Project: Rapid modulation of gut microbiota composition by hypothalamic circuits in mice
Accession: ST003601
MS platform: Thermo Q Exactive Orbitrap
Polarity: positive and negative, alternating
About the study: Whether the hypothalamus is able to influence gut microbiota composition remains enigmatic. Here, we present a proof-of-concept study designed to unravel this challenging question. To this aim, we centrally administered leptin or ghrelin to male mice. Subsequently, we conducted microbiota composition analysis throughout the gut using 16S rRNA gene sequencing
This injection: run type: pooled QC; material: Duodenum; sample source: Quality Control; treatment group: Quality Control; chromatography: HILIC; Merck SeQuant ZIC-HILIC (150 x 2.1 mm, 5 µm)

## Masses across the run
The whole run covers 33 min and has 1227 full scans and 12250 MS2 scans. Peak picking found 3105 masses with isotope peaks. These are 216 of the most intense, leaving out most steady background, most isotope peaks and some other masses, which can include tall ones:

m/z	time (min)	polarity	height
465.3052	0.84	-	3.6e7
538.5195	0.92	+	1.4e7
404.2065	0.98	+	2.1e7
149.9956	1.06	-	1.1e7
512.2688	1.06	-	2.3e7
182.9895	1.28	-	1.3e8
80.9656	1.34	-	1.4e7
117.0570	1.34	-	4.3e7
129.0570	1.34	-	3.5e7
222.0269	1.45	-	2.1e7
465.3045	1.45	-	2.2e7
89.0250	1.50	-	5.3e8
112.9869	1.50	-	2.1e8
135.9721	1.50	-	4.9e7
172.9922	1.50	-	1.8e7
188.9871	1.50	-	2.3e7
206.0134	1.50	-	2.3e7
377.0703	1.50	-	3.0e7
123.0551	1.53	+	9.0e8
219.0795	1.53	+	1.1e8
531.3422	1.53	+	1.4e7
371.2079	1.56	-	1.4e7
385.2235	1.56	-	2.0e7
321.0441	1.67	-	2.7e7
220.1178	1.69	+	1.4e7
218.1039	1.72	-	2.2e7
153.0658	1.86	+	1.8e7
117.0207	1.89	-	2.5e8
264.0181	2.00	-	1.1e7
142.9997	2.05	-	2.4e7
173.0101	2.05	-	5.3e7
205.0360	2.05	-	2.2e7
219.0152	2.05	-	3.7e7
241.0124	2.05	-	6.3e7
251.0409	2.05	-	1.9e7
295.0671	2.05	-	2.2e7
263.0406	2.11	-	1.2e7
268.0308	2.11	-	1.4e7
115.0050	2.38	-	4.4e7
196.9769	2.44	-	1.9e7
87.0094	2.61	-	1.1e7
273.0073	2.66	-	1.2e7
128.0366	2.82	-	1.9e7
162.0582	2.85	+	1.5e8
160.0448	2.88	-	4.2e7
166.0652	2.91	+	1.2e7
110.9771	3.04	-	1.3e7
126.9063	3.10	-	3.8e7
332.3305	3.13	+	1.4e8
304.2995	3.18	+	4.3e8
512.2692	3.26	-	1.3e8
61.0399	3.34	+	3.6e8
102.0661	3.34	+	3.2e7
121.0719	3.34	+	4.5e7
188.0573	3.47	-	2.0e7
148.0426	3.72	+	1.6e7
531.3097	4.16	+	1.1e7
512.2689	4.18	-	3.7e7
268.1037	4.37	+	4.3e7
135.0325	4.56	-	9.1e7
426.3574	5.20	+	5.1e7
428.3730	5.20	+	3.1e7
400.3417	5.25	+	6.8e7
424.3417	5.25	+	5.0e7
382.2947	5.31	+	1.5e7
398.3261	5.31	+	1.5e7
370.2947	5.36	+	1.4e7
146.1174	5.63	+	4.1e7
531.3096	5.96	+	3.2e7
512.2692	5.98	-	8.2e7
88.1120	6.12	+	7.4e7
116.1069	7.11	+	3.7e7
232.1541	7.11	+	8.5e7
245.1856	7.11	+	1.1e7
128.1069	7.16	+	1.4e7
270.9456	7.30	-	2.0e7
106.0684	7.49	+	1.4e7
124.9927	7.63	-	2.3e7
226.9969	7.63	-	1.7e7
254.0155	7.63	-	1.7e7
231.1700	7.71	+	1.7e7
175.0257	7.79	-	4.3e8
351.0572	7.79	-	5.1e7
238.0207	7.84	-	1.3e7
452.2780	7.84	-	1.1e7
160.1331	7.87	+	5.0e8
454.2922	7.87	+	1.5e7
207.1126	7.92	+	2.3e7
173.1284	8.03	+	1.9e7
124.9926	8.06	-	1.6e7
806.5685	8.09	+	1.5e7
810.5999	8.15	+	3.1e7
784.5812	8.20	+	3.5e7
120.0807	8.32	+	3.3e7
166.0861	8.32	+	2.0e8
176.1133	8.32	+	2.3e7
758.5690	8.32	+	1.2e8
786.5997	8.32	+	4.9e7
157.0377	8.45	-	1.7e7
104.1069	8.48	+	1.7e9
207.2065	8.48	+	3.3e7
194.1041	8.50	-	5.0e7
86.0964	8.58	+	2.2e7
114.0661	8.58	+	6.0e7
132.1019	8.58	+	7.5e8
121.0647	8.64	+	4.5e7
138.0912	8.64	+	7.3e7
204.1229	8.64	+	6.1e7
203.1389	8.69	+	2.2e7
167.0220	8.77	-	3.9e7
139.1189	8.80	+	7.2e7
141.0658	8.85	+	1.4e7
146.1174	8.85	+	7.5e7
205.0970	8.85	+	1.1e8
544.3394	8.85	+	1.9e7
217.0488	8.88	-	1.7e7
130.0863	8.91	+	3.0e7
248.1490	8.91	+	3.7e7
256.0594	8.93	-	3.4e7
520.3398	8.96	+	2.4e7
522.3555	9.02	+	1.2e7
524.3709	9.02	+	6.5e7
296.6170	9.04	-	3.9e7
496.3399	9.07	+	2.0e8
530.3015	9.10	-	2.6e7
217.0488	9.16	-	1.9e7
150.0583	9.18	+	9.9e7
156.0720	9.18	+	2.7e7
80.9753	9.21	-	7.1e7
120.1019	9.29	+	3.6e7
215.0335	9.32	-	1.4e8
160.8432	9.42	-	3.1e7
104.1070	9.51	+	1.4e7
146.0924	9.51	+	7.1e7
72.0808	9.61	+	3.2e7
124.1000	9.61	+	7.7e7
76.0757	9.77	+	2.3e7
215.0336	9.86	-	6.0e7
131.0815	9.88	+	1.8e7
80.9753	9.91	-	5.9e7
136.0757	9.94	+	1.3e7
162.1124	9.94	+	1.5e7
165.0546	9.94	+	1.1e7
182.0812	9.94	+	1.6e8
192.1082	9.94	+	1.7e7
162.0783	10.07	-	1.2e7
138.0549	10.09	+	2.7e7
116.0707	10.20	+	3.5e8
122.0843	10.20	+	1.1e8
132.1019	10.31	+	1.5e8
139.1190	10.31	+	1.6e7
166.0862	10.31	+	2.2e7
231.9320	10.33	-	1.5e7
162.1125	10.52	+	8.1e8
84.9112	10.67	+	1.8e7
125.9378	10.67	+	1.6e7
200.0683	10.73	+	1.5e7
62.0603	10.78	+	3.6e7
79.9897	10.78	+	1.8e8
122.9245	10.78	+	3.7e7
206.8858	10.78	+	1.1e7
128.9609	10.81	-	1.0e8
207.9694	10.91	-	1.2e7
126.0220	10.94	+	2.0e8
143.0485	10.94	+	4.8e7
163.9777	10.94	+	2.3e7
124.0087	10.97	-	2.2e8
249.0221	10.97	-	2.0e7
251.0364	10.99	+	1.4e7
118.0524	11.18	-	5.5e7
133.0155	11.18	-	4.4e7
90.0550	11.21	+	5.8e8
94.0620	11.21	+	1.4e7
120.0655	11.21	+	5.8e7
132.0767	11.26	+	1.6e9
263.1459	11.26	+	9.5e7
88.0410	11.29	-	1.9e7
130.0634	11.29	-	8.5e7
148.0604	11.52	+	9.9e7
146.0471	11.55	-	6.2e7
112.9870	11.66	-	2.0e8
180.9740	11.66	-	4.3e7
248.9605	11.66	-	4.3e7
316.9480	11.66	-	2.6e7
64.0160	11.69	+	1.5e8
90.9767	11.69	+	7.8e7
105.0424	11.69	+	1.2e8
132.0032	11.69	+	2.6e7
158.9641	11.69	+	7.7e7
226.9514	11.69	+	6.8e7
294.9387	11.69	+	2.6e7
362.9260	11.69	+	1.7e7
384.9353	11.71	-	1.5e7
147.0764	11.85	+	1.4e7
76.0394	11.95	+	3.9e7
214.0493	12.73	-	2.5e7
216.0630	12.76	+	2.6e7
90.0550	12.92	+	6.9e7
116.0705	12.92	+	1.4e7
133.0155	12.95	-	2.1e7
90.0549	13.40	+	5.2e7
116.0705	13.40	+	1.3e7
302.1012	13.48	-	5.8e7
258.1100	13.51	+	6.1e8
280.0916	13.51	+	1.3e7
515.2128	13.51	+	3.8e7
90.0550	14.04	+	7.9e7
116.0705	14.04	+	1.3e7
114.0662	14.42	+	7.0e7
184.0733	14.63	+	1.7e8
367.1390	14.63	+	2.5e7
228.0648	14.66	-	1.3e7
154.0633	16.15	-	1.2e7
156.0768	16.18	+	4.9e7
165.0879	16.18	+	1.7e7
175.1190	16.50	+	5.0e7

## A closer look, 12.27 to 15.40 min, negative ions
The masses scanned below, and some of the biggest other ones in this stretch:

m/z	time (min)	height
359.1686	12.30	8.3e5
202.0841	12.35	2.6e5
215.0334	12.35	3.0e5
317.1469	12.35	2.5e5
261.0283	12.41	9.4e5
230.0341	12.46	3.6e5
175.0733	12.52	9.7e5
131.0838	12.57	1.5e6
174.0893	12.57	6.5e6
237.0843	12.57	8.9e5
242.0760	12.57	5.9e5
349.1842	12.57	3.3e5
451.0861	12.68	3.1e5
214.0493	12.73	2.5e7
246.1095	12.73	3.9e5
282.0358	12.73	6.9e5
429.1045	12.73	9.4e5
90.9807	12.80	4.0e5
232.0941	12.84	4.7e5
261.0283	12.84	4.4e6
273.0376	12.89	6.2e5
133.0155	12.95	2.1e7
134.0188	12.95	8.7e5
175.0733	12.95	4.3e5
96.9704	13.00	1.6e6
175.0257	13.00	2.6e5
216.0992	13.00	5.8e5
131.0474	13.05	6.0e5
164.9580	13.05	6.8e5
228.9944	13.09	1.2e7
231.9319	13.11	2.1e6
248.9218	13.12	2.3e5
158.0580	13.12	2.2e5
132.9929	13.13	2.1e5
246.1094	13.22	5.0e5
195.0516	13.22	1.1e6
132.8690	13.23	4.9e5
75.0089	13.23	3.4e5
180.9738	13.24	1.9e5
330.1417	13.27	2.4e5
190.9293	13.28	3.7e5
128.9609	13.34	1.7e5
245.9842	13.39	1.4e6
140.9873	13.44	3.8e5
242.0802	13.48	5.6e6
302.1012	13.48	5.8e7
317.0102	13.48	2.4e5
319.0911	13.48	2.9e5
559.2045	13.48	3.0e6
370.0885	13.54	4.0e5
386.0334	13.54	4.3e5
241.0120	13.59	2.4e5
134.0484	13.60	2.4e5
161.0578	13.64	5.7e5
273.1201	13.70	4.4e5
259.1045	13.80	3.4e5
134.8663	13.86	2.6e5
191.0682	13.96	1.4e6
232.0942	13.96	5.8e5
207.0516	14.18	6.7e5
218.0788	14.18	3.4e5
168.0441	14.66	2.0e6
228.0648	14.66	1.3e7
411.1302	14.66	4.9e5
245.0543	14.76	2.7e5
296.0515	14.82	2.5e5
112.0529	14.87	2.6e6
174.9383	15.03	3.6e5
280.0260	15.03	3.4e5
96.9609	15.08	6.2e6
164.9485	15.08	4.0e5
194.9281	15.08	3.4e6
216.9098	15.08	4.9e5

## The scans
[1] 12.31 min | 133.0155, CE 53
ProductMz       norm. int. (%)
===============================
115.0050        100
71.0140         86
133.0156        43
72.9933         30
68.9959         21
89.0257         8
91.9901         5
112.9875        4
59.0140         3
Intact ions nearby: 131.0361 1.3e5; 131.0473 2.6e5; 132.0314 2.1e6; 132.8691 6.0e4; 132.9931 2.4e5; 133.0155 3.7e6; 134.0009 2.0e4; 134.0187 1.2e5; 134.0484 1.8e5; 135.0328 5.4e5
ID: Tentative composition C5HN4O-. This scan alone may not settle the call.

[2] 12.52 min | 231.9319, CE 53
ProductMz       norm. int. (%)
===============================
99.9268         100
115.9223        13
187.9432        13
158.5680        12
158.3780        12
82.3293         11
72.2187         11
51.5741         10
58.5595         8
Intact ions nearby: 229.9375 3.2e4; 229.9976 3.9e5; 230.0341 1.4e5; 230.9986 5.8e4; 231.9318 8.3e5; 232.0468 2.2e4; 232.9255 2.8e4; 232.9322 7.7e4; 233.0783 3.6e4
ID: Likely inorganic or metal-containing ion.

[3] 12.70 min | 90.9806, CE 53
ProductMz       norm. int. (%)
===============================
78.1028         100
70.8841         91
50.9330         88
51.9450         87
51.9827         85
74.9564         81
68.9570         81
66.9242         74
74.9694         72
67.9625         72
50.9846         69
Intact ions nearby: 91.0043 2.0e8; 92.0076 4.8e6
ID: Likely inorganic or metal-containing ion. The spectrum may be mixed.

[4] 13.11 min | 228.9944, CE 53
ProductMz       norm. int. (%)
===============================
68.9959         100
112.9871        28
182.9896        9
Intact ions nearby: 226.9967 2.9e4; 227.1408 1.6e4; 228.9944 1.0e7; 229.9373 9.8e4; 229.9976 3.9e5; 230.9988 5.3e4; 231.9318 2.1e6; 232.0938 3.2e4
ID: Tentative composition C4H3F6O4-.
Annotated peaks:
- 182.9896 C3HF6O2- loss of CH2O2
- 68.9959 CF3-

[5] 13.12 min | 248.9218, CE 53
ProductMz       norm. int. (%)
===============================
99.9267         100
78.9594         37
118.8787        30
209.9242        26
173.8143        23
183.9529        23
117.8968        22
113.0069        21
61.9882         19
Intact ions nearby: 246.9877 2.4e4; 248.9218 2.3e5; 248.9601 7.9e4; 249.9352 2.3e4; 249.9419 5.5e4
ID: Likely inorganic or metal-containing ion.

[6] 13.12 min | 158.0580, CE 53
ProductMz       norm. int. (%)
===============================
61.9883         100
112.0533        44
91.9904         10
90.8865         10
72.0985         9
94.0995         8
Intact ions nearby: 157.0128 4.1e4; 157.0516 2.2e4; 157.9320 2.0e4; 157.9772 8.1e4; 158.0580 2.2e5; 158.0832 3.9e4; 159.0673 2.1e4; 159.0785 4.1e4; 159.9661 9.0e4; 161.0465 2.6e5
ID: Tentative composition C3H13NO4P-.

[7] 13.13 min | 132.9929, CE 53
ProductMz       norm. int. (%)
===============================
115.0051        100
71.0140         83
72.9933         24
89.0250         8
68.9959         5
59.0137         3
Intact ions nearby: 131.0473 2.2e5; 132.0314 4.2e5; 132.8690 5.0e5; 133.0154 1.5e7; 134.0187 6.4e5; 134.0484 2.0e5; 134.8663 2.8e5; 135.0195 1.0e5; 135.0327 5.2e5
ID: Low-mass fragments fit 71.0140 C3H3O2-. The spectrum may be mixed.

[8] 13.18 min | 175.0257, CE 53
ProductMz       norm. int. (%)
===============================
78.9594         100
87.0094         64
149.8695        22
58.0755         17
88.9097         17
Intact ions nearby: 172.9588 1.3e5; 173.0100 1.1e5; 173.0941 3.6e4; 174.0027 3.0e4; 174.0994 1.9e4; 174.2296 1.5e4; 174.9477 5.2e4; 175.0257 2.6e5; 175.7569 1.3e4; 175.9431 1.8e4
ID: Likely inorganic or metal-containing ion.

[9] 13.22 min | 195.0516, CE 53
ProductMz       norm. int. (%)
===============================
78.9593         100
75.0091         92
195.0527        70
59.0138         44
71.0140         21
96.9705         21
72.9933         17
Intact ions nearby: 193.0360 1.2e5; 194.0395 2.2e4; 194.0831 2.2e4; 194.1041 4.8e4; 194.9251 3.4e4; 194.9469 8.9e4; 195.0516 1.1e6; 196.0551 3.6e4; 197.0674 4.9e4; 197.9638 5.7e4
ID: Low-mass fragments fit 75.0091 C2H3O3-, 72.9933 C2HO3-, 71.0140 C3H3O2-, 59.0138 C2H3O2-.

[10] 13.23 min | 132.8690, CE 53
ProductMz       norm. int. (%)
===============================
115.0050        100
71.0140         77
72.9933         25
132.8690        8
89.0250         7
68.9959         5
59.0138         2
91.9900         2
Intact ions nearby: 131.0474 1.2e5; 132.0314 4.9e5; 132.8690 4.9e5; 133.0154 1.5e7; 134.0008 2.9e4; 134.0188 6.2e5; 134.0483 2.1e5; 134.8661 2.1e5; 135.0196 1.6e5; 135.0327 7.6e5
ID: No confident match or formula. The spectrum may be mixed.

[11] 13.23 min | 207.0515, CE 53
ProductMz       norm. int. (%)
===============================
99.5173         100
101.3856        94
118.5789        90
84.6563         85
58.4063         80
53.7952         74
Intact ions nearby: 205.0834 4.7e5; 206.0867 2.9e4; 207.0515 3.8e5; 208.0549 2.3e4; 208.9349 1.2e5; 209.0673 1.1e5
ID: Composition C7H11O7-; not identified further. This scan alone may not settle the call. Much of the strong signal is not assigned to this ion.

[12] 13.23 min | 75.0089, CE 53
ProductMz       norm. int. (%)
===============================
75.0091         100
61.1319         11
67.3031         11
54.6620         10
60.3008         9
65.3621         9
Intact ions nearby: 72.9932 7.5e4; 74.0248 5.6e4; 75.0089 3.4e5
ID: Composition C2H3O3-; not identified further. This scan alone may not settle the call.

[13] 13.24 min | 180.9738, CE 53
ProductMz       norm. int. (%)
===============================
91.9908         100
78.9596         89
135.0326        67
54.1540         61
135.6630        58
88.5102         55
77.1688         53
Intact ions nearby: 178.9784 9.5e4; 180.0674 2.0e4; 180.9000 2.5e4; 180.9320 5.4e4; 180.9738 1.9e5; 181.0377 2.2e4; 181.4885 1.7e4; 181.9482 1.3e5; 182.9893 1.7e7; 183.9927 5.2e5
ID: Likely inorganic or metal-containing ion. This scan alone may not settle the call.

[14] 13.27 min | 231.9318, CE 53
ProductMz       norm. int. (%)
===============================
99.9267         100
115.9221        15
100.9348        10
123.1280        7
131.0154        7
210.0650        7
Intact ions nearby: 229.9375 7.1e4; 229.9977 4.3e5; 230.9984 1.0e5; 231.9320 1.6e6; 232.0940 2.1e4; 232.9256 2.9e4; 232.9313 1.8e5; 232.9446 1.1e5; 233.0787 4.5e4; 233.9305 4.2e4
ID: Likely inorganic or metal-containing ion.

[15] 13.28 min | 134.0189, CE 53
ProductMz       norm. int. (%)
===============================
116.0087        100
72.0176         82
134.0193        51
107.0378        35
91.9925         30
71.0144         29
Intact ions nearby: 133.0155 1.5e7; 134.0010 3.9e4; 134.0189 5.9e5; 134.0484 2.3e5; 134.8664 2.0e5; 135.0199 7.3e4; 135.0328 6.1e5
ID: Tentative composition C5HN4O-. The selected precursor is its M+1 isotope peak.

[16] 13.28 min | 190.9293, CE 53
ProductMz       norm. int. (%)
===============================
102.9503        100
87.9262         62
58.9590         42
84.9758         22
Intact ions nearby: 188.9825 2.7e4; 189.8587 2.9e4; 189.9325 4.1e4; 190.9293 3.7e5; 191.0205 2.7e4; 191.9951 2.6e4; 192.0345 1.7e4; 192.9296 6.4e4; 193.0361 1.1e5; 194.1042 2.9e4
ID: Likely inorganic or metal-containing ion.

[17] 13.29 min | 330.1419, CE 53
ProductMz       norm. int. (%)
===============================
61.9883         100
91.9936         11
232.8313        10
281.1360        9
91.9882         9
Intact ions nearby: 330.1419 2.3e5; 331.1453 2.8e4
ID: No confident match or formula.

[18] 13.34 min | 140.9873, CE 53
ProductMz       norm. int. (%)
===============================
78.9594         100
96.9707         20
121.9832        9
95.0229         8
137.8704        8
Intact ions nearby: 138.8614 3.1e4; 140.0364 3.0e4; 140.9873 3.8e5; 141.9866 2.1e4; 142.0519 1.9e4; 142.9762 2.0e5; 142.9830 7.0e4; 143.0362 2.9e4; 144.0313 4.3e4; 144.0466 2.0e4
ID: Likely inorganic or metal-containing ion.

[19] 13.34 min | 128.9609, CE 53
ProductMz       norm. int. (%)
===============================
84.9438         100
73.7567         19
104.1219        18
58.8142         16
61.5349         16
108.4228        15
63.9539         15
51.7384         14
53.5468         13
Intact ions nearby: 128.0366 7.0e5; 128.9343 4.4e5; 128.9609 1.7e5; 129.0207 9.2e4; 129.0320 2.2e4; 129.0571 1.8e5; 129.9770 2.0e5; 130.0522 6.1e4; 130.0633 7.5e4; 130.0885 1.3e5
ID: Likely inorganic or metal-containing ion. This scan alone may not settle the call. The spectrum may be mixed.

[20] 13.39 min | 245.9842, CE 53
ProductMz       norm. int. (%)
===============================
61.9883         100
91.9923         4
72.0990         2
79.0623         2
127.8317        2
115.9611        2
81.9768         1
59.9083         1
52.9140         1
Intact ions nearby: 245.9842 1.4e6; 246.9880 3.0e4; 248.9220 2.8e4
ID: Ranked ion formulas (unconfirmed): C4H9NO7PS- 0.53.

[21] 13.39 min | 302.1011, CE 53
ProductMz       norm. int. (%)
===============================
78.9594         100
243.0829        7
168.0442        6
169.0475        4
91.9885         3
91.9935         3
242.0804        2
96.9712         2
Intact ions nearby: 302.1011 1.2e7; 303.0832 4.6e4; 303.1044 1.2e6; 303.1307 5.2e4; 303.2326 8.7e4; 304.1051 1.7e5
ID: C9H21NO8P-; most likely C7H18NO6P as [M+CH3COO]-. No structure assigned. This ion alone may not settle the call.
Annotated peaks:
- 168.0442 C4H11NO4P-
- 78.9594 O3P-

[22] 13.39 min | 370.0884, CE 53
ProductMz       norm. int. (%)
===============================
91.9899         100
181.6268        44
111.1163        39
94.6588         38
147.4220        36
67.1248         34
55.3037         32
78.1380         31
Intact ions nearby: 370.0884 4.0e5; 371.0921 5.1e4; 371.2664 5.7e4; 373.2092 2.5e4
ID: Composition C10H22NNaO10P-; not identified further. This ion alone may not settle the call. Much of the strong signal is not assigned to this ion.

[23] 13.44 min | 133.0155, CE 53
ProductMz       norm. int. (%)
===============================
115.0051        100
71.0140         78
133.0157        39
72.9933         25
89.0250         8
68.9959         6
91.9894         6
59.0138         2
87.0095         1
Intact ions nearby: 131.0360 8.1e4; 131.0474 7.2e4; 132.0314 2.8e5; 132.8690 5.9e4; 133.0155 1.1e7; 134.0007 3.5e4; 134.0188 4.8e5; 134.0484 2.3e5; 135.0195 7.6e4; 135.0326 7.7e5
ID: Tentative composition C5HN4O-. This scan alone may not settle the call.

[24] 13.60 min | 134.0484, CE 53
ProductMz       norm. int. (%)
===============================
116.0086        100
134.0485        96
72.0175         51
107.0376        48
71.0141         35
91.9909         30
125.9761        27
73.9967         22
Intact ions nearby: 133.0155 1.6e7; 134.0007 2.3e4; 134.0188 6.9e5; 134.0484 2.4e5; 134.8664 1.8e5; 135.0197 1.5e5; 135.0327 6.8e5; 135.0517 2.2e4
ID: Precursor loses HCN to 107.0376. The spectrum may be mixed.

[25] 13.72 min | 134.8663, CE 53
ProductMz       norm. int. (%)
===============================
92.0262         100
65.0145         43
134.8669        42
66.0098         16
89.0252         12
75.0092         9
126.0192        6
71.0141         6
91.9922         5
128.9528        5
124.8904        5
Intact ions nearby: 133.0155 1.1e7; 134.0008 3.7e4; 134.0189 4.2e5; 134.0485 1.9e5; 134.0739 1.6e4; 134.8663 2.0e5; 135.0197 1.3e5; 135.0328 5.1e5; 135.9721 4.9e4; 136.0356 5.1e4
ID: Unassigned. The spectrum may be mixed.

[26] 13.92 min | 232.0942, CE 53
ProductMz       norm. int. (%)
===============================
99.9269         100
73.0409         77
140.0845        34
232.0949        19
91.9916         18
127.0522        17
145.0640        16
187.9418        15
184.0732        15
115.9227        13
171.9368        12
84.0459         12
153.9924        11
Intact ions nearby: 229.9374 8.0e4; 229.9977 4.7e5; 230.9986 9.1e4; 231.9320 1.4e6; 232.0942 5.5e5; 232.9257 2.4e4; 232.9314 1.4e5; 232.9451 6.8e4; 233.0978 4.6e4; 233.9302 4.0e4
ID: Low-mass fragments fit 84.0459 C4H6NO-, 73.0409 C2H5N2O-. The spectrum may be mixed.

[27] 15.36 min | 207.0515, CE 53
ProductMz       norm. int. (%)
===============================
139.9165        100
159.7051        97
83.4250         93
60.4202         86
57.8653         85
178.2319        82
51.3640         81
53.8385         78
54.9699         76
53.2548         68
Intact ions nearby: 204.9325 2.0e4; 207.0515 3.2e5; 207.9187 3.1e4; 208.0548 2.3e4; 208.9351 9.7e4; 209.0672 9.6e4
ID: Composition C7H11O7-; not identified further. This scan alone may not settle the call. Much of the strong signal is not assigned to this ion.

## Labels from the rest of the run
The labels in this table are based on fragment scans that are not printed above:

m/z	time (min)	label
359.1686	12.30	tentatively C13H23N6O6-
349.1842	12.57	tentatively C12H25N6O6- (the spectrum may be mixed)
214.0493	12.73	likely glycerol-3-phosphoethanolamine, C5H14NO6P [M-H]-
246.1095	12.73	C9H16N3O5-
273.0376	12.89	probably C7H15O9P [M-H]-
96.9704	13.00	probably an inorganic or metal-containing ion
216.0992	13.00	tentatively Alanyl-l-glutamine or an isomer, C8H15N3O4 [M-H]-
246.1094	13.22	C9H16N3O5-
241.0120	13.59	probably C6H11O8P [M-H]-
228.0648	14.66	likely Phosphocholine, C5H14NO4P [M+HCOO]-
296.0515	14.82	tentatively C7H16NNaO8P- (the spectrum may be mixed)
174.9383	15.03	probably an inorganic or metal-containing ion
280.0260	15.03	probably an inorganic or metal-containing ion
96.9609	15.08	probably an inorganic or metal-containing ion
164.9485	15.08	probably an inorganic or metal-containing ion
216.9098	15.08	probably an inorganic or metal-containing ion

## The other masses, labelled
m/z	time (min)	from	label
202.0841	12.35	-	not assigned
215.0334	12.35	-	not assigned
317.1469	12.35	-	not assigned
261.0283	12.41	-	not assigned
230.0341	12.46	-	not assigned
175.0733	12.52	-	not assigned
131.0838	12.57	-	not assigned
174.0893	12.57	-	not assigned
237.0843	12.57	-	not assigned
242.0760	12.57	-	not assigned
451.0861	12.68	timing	probably [2M+Na-2H]- of the molecule that gives 214.0493 (likely glycerol-3-phosphoethanolamine)
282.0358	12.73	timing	probably [M-H+HCOONa]- of the molecule that gives 214.0493 (likely glycerol-3-phosphoethanolamine)
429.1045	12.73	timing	probably [2M-H]- of the molecule that gives 214.0493 (likely glycerol-3-phosphoethanolamine)
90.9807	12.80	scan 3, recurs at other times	probably an inorganic or metal-containing ion (perhaps background, or a peak's tail)
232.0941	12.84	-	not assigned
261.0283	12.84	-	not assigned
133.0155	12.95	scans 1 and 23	tentatively C5HN4O-
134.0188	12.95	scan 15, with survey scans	probably an isotope peak of 133.0155
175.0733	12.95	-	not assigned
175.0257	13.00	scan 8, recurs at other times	probably an inorganic or metal-containing ion (perhaps background, or a peak's tail)
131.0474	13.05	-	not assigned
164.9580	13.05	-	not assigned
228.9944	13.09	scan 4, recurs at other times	tentatively C4H3F6O4- (perhaps background, or a peak's tail)
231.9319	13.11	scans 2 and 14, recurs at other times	probably an inorganic or metal-containing ion (perhaps background, or a peak's tail)
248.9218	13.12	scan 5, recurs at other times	probably an inorganic or metal-containing ion (perhaps background, or a peak's tail)
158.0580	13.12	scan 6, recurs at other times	tentatively C3H13NO4P- (perhaps background, or a peak's tail)
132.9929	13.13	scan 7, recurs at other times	not assigned (perhaps background, or a peak's tail)
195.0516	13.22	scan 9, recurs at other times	not assigned (perhaps background, or a peak's tail)
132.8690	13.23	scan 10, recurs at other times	not assigned (perhaps background, or a peak's tail)
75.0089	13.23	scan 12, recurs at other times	probably C2H3O3- (perhaps background, or a peak's tail)
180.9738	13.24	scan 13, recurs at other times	probably an inorganic or metal-containing ion (perhaps background, or a peak's tail)
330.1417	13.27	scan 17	not assigned
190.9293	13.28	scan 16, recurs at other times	probably an inorganic or metal-containing ion (perhaps background, or a peak's tail)
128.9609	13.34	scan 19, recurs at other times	probably an inorganic or metal-containing ion (perhaps background, or a peak's tail)
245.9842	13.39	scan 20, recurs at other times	not assigned (perhaps background, or a peak's tail)
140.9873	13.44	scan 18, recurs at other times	probably an inorganic or metal-containing ion (perhaps background, or a peak's tail)
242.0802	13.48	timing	probably [M-H]- of the molecule that gives 302.1012 (C7H18NO6P)
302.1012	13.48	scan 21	probably C7H18NO6P [M+CH3COO]-
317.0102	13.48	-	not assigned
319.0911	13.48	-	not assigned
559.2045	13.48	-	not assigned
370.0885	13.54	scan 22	probably C10H22NNaO10P- (the spectrum may be mixed)
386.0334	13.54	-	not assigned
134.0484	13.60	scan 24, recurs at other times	not assigned (perhaps background, or a peak's tail)
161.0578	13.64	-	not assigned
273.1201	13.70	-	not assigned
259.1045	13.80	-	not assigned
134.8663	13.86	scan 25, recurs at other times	not assigned (perhaps background, or a peak's tail)
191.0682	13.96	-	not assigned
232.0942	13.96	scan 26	not assigned
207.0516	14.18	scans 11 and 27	probably C7H11O7- (the spectrum may be mixed)
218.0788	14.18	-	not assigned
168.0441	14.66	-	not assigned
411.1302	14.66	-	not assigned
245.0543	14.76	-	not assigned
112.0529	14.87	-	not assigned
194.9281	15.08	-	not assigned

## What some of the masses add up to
- At 12.73 min, 4 masses probably come from one molecule, likely glycerol-3-phosphoethanolamine (C5H14NO6P): 214.0493 [M-H]-, 282.0358 [M-H+HCOONa]-, 429.1045 [2M-H]- and 451.0861 [2M+Na-2H]-.
- At 13.48 min, 2 masses probably come from one molecule, C7H18NO6P: 302.1012 [M+CH3COO]- and 242.0802 [M-H]-.